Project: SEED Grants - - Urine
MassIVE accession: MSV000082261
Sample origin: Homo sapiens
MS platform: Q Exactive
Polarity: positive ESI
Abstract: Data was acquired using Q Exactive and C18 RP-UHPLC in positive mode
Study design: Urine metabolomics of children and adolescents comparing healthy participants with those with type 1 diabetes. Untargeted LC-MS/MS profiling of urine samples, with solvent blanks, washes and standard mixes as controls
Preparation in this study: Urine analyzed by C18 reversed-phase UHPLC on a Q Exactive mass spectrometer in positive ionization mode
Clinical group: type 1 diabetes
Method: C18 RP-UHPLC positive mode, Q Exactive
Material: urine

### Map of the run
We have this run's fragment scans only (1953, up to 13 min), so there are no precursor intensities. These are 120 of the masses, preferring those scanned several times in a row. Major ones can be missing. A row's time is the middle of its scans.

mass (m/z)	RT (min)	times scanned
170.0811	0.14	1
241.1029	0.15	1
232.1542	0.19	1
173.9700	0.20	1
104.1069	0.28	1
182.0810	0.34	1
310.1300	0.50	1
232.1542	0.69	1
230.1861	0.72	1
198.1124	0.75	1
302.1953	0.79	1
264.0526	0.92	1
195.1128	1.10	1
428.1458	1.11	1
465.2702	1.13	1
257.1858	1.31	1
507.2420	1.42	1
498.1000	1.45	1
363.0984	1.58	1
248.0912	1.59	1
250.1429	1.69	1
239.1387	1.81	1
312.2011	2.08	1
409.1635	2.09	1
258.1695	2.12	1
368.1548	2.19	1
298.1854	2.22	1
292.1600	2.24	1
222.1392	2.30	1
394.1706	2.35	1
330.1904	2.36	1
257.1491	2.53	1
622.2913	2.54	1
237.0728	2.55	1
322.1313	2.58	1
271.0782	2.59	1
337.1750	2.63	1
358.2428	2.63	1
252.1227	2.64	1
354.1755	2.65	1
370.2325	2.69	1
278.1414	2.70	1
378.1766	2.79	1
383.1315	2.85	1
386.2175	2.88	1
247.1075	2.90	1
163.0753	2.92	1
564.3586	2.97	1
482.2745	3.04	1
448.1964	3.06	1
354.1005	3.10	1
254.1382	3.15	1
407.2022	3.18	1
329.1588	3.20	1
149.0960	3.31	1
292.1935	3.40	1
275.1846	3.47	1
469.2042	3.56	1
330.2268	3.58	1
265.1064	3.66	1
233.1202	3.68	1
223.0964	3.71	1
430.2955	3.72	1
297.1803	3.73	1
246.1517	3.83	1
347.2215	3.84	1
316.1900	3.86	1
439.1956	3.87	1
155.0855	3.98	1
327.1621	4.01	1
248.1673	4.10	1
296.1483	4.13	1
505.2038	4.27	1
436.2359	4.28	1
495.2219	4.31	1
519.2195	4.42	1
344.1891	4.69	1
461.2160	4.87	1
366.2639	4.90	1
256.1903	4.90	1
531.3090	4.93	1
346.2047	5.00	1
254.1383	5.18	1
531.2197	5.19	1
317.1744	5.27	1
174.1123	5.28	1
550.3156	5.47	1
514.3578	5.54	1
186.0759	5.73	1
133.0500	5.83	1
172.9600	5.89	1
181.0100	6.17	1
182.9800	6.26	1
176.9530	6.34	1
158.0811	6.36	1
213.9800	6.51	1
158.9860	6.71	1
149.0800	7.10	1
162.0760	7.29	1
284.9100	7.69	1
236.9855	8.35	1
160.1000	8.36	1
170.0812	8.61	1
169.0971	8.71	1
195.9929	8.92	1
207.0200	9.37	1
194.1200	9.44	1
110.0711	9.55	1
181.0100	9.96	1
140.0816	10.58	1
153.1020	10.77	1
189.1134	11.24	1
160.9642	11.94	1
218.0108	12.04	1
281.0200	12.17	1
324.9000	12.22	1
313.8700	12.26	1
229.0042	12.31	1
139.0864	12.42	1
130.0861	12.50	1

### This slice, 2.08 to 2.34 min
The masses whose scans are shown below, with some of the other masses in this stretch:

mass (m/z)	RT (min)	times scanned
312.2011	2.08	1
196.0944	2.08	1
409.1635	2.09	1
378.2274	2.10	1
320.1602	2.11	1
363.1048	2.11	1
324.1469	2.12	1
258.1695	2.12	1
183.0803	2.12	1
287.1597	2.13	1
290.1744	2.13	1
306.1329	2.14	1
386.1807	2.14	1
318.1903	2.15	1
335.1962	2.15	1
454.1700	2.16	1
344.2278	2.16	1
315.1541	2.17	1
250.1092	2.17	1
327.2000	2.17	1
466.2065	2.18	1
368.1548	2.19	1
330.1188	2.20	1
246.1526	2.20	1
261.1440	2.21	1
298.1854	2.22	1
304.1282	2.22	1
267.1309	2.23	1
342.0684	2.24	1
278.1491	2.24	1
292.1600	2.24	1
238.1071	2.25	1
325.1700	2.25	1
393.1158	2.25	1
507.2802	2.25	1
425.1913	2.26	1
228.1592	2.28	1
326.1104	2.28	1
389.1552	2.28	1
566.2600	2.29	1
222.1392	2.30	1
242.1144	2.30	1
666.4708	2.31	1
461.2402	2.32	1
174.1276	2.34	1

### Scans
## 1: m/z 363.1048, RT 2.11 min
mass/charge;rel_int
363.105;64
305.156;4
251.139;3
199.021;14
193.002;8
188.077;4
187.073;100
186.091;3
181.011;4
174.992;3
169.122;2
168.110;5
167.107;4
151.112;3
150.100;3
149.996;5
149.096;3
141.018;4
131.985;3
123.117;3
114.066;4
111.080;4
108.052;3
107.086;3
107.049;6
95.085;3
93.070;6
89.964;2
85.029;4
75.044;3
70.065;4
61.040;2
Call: Ion C16H20NaO8+, likely [M+Na]+ of C16H20O8; structure open.
Peaks:
  363.105 = C16H20NaO8+ precursor
  199.021 = C6H8NaO6+ loss of C10H12O2
  187.073 = C10H12NaO2+ loss of C6H8O6
  181.011 = C6H6NaO5+ loss of C10H14O3
  111.080 = C7H11O+
  107.049 = C7H7O+
  93.070 = C7H9+
  85.029 = C4H5O2+
Possible structures for C16H20O8 [M+Na]+ (probability):
  O=CC(COC1OC(C(=O)O)C(O)C(O)C1O)Cc1ccccc1 0.06
  CC(=O)CCc1ccc(OC2OC(C(=O)O)C(O)C(O)C2O)cc1 (in silico) 0.04
  CC1(COC2OC(C(=O)O)C(O)C(O)C2O)OC1c1ccccc1 0.03
  none of these 0.87

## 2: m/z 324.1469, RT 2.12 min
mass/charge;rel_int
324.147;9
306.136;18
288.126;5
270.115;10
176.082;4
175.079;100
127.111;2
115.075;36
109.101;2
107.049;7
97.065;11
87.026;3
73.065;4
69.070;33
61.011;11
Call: Formula only (level 4): C13H25NO6S, [M+H]+.
Peaks:
  324.147 = C13H26NO6S+ precursor
  306.136 = C13H24NO5S+ loss of H2O
  288.126 = C13H22NO4S+ loss of 2 H2O
  270.115 = C13H20NO3S+ loss of 3 H2O
  175.079 = C8H15O2S+ loss of C5H11NO4
  115.075 = C6H11O2+
  107.049 = C7H7O+
  97.065 = C6H9O+
  73.065 = C4H9O+
  69.070 = C5H9+
  61.011 = C2H5S+

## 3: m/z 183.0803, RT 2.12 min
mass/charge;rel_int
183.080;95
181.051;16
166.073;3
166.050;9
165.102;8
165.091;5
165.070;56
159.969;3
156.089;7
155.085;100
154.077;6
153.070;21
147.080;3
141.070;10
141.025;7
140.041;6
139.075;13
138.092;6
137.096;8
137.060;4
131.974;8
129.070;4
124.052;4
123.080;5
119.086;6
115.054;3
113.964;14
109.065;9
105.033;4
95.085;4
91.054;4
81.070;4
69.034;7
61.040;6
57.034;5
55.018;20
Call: Ion C13H11O+, likely [M+H]+ of C13H10O; structure open.
Peaks:
  183.080 = C13H11O+ precursor
  165.070 = C13H9+ loss of H2O
  155.085 = C12H11+ loss of CO
  153.070 = C12H9+ loss of CH2O
  141.070 = C11H9+ loss of C2H2O
  69.034 = C4H5O+ loss of C9H6
  57.034 = C3H5O+ loss of C10H6
  55.018 = C3H3O+ loss of C10H8

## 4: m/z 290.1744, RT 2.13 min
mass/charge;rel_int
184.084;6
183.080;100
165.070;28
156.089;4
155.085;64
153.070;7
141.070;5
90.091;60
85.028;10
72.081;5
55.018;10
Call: Fragments with one fitting formula: 155.085 C12H11+, 90.091 C4H12NO+, 85.028 C4H5O2+, 72.081 C4H10N+, 55.018 C3H3O+. Tentative formulas, best first: C17H24NO3+ 0.29.

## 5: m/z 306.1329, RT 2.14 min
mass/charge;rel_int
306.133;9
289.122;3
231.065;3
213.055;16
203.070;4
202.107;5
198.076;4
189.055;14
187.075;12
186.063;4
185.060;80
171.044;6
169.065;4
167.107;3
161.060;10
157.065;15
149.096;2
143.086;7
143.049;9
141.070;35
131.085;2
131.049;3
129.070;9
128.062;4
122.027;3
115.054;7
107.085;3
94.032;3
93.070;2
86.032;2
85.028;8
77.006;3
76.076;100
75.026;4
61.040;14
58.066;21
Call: Tentative composition C16H20NO5+.
Peaks:
  306.133 = C16H20NO5+ precursor
  213.055 = C13H9O3+
  202.107 = C9H16NO4+ loss of C7H4O
  189.055 = C11H9O3+ loss of C5H11NO2
  187.075 = C12H11O2+ loss of C4H9NO3
  185.060 = C12H9O2+ loss of C4H11NO3
  171.044 = C11H7O2+ loss of C5H13NO3
  169.065 = C12H9O+ loss of C4H11NO4
  161.060 = C10H9O2+ loss of C6H11NO3
  157.065 = C11H9O+ loss of C5H11NO4
  143.086 = C11H11+ loss of C5H9NO5
  143.049 = C10H7O+ loss of C6H13NO4
  141.070 = C11H9+ loss of C5H11NO5
  129.070 = C10H9+ loss of C6H11NO5
  115.054 = C9H7+ loss of C7H13NO5
  85.028 = C4H5O2+
  76.076 = C3H10NO+
  58.066 = C3H8N+

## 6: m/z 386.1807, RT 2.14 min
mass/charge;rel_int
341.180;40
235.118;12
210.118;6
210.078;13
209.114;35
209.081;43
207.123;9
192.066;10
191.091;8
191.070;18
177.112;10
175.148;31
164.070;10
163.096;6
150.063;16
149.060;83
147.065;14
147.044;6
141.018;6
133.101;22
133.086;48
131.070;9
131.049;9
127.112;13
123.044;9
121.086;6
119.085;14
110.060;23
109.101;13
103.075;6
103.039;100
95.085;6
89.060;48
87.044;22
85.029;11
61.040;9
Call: Fragments with one fitting formula: 133.101 C10H13+, 133.086 C6H13O3+, 127.112 C8H15O+, 123.044 C7H7O2+, 121.086 C5H13O3+, 119.085 C9H11+, 110.060 C6H8NO+, 109.101 C8H13+, 103.075 C5H11O2+, 103.039 C4H7O3+, 95.085 C7H11+, 89.060 C4H9O2+, 87.044 C4H7O2+, 85.029 C4H5O2+. Often a marker: 133.086 (polyethylene glycol unit), 89.060 (polyethylene glycol unit); isomers are possible.

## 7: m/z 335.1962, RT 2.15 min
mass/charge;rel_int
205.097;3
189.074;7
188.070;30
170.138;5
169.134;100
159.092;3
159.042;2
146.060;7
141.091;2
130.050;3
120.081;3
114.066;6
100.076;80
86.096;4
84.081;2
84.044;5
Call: Ion C18H27N2O4+, likely [M+H]+ of C18H26N2O4; structure open.
Peaks:
  188.070 = C11H10NO2+ loss of C7H17NO2
  169.134 = C9H17N2O+ loss of C9H10O3
  146.060 = C9H8NO+ loss of C9H19NO3
  100.076 = C5H10NO+
  84.044 = C4H6NO+

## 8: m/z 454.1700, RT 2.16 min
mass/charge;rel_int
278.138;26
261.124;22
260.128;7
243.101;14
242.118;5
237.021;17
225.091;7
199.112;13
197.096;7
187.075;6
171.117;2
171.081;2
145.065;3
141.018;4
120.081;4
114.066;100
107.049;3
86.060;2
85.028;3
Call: Tentative composition C21H28NO10+.

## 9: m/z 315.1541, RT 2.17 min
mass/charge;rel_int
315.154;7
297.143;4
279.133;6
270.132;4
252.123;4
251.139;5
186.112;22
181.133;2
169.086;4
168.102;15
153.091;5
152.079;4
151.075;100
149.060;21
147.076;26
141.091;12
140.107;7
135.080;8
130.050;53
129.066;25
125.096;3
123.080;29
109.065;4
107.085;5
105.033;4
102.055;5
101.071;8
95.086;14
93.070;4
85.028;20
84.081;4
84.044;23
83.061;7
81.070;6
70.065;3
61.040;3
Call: Ion C14H23N2O6+, likely [M+H]+ of C14H22N2O6; structure open. Class: Carboxylic acids and derivatives.
Peaks:
  315.154 = C14H23N2O6+ precursor
  279.133 = C14H19N2O4+ loss of 2 H2O
  270.132 = C13H20NO5+ loss of CH3NO
  252.123 = C13H18NO4+ loss of CH5NO2
  251.139 = C13H19N2O3+ loss of CH2O2 + H2O
  186.112 = C9H16NO3+ loss of C5H7NO3
  169.086 = C9H13O3+ loss of C5H10N2O3
  168.102 = C9H14NO2+ loss of C5H9NO4
  153.091 = C9H13O2+ loss of C5H10N2O4
  151.075 = C9H11O2+ loss of C5H12N2O4
  149.060 = C9H9O2+ loss of C5H14N2O4
  147.076 = C5H11N2O3+ loss of C9H12O3
  141.091 = C8H13O2+ loss of C6H10N2O4
  140.107 = C8H14NO+ loss of C6H9NO5
  135.080 = C9H11O+ loss of C5H12N2O5
  130.050 = C5H8NO3+ loss of C9H15NO3
  129.066 = C5H9N2O2+ loss of C9H14O4
  123.080 = C8H11O+ loss of C6H12N2O5
  107.085 = C8H11+
  105.033 = C7H5O+
  102.055 = C4H8NO2+
  101.071 = C4H9N2O+
  95.086 = C7H11+
  85.028 = C4H5O2+
  84.044 = C4H6NO+
  83.061 = C4H7N2+
  81.070 = C6H9+

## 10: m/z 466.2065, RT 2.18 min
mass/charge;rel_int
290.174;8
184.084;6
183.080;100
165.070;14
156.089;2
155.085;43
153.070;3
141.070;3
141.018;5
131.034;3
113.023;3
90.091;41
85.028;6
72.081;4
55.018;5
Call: Tentative formulas, best first: C23H32NO9+ 0.73. Under C23H32NO9+: assigned product ions: 290.174 C17H24NO3+, 183.080 C13H11O+, 165.070 C13H9+, 155.085 C12H11+, 141.018 C6H5O4+, 85.028 C4H5O2+, 55.018 C3H3O+.

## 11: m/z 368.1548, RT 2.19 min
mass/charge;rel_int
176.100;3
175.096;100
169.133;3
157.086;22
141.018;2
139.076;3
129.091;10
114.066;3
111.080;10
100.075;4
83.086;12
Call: Composition C14H26NO10+; not identified further.
Peaks:
  175.096 = C8H15O4+ loss of C6H11NO6
  157.086 = C8H13O3+
  129.091 = C7H13O2+
  111.080 = C7H11O+
  83.086 = C6H11+

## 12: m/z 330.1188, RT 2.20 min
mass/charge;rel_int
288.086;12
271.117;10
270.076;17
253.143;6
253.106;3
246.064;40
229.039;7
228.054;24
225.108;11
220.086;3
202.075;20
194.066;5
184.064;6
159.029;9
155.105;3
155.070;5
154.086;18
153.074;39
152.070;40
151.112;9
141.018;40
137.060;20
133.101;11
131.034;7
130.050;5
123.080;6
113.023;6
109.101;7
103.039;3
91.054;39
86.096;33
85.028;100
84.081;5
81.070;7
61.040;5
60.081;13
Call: Tentative composition C14H20NO8+.
Peaks:
  271.117 = C13H19O6+ loss of CHNO2
  194.066 = C6H12NO6+ loss of C8H8O2
  159.029 = C6H7O5+ loss of C8H13NO3
  155.070 = C8H11O3+ loss of C6H9NO5
  154.086 = C8H12NO2+ loss of C6H8O6
  152.070 = C8H10NO2+ loss of C6H10O6
  151.112 = C10H15O+ loss of C4H5NO7
  141.018 = C6H5O4+ loss of C8H15NO4
  137.060 = C8H9O2+ loss of C6H11NO6
  133.101 = C10H13+ loss of C4H7NO8
  131.034 = C5H7O4+ loss of C9H13NO4
  123.080 = C8H11O+
  113.023 = C5H5O3+
  109.101 = C8H13+
  91.054 = C7H7+
  85.028 = C4H5O2+
  81.070 = C6H9+

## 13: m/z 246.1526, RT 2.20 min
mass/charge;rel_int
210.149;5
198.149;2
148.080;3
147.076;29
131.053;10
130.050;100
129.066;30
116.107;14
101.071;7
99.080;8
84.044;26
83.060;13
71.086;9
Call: Tentative composition C11H21N2O4+. The selected precursor is its M+1 isotope peak.

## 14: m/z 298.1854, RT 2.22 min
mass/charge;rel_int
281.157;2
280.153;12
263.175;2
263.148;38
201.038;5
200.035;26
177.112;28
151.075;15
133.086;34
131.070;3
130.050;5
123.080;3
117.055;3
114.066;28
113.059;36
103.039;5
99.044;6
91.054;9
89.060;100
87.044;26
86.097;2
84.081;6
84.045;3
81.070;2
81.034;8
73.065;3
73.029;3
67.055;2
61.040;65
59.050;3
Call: Ion C12H28NO7+, likely [M+NH4]+ of C12H24O7; structure open.
Peaks:
  263.148 = C12H23O6+ loss of H2O + NH3
  177.112 = C8H17O4+ loss of C4H11NO3
  151.075 = C9H11O2+
  133.086 = C6H13O3+ loss of C6H15NO4
  113.059 = C6H9O2+
  103.039 = C4H7O3+
  99.044 = C5H7O2+
  91.054 = C7H7+
  89.060 = C4H9O2+
  87.044 = C4H7O2+
  81.034 = C5H5O+
Possible structures for C12H24O7 [M+NH4]+ (probability):
  O=CCOCCOCCOCCOCCOCCO 0.15
  1,4,7,10,13,16-hexaoxacyclooctadecan-2-ol, OC1COCCOCCOCCOCCOCCO1 0.08
  1,4,7,10,13-pentaoxacycloheptadecane-15,16-diol, OC1COCCOCCOCCOCCOCC1O 0.07
  O=C(CCCO)OCCOCCOCCOCCO (in silico) 0.06
  none of these 0.64

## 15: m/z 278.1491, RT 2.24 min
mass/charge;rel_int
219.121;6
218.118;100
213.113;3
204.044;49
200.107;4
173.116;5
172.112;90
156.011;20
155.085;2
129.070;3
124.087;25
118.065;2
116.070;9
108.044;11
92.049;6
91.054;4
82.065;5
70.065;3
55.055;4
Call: Fragments with one fitting formula: 172.112 C12H14N+, 124.087 C6H10N3+, 116.070 C5H10NO2+, 108.044 C6H6NO+, 92.049 C6H6N+.

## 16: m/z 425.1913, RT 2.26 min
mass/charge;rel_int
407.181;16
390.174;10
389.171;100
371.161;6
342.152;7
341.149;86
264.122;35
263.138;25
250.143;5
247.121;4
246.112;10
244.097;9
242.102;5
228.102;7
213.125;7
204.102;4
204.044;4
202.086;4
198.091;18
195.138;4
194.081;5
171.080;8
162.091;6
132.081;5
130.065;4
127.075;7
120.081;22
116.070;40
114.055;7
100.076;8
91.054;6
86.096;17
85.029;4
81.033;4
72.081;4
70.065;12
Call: Ion C20H29N2O8+, likely [M+H]+ of C20H28N2O8; structure open. Class: Carboxylic acids and derivatives.
Peaks:
  407.181 = C20H27N2O7+ loss of H2O
  389.171 = C20H25N2O6+ loss of 2 H2O
  371.161 = C20H23N2O5+ loss of 3 H2O
  341.149 = C19H21N2O4+
  264.122 = C14H18NO4+ loss of C6H11NO4
  263.138 = C14H19N2O3+ loss of C6H10O5
  250.143 = C14H20NO3+ loss of C6H9NO5
  246.112 = C14H16NO3+ loss of C6H13NO5
  244.097 = C14H14NO3+ loss of C6H15NO5
  242.102 = C11H16NO5+ loss of C9H13NO3
  228.102 = C14H14NO2+ loss of C6H15NO6
  204.102 = C12H14NO2+
  198.091 = C13H12NO+
  194.081 = C10H12NO3+
  171.080 = C12H11O+
  162.091 = C10H12NO+
  132.081 = C9H10N+
  127.075 = C7H11O2+
  120.081 = C8H10N+
  116.070 = C5H10NO2+
  114.055 = C5H8NO2+
  100.076 = C5H10NO+
  91.054 = C7H7+
  86.096 = C5H12N+
  85.029 = C4H5O2+
  81.033 = C5H5O+
  70.065 = C4H8N+
Possible structures for C20H28N2O8 [M+H]+ (probability):
  O=C(CNC(Cc1ccccc1)C(=O)N1CCCC1C(=O)O)C(O)C(O)C(O)CO (in silico) 0.13
  O=C(O)C1CCCN1C(=O)C(Cc1ccccc1)NCC1(O)OC(CO)C(O)C1O (in silico) 0.04
  none of these 0.83

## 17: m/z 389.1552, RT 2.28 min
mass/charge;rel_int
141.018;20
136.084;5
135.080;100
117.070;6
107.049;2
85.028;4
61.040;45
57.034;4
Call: Tentative formulas, best first: C16H25N2O9+ 0.85. Under C16H25N2O9+: assigned product ions: 141.018 C6H5O4+, 135.080 C9H11O+, 117.070 C9H9+, 85.028 C4H5O2+, 57.034 C3H5O+.

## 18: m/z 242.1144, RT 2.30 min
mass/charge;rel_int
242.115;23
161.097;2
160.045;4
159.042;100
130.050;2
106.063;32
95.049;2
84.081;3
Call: Tentative composition C13H17NNaO2+.
Peaks:
  242.115 = C13H17NNaO2+ precursor
  159.042 = C8H8NaO2+ loss of C5H9N
  106.063 = C5H9NNa+ loss of C8H8O2

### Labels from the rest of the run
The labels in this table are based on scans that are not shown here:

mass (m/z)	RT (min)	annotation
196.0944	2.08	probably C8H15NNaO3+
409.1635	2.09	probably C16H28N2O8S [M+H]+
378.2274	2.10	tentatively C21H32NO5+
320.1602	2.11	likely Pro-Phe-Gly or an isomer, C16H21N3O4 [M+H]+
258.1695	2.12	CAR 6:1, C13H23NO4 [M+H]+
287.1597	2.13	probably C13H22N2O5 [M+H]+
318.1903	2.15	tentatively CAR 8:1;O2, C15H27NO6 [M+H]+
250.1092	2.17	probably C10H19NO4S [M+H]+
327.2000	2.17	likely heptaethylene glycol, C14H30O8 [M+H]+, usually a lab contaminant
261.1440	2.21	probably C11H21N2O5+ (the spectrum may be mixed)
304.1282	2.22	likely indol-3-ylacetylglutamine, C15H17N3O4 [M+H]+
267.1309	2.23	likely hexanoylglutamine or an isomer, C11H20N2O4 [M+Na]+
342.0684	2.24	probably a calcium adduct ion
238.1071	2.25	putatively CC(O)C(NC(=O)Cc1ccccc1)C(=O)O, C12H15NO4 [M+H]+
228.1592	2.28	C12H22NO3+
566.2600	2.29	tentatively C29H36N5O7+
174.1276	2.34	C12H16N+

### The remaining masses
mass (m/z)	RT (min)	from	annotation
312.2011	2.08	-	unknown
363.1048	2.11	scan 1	probably C16H20O8 [M+Na]+
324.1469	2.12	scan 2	probably C13H25NO6S [M+H]+
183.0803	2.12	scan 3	probably C13H10O [M+H]+
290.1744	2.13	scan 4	unknown
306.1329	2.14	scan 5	tentatively C16H20NO5+
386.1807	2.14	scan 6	unknown
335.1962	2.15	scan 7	probably C18H26N2O4 [M+H]+
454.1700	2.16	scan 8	tentatively C21H28NO10+
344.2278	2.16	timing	probably [M+NH4]+ of the molecule that gives 327.2000 (likely heptaethylene glycol), usually a lab contaminant
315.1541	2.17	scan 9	probably C14H22N2O6 [M+H]+
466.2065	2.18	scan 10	unknown
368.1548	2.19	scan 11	C14H26NO10+
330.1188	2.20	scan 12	tentatively C14H20NO8+
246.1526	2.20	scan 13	perhaps an isotope peak of C11H21N2O4+
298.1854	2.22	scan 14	probably C12H24O7 [M+NH4]+, in a PEG-type series, so probably a contaminant
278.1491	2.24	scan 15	unknown
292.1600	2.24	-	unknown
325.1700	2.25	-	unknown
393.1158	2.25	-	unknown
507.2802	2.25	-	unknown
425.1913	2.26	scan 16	probably C20H28N2O8 [M+H]+
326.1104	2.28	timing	probably [M+Na]+ of the molecule that gives 304.1282 (likely indol-3-ylacetylglutamine)
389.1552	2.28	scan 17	unknown
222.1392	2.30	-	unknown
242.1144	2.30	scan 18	tentatively C13H17NNaO2+
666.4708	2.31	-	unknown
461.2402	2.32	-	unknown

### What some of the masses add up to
- At 2.17 min, 2 masses probably come from one molecule, likely heptaethylene glycol (C14H30O8), usually a lab contaminant: 327.2000 [M+H]+ and 344.2278 [M+NH4]+.
- At 2.22 min, 2 masses probably come from one molecule, likely indol-3-ylacetylglutamine (C15H17N3O4): 304.1282 [M+H]+ and 326.1104 [M+Na]+.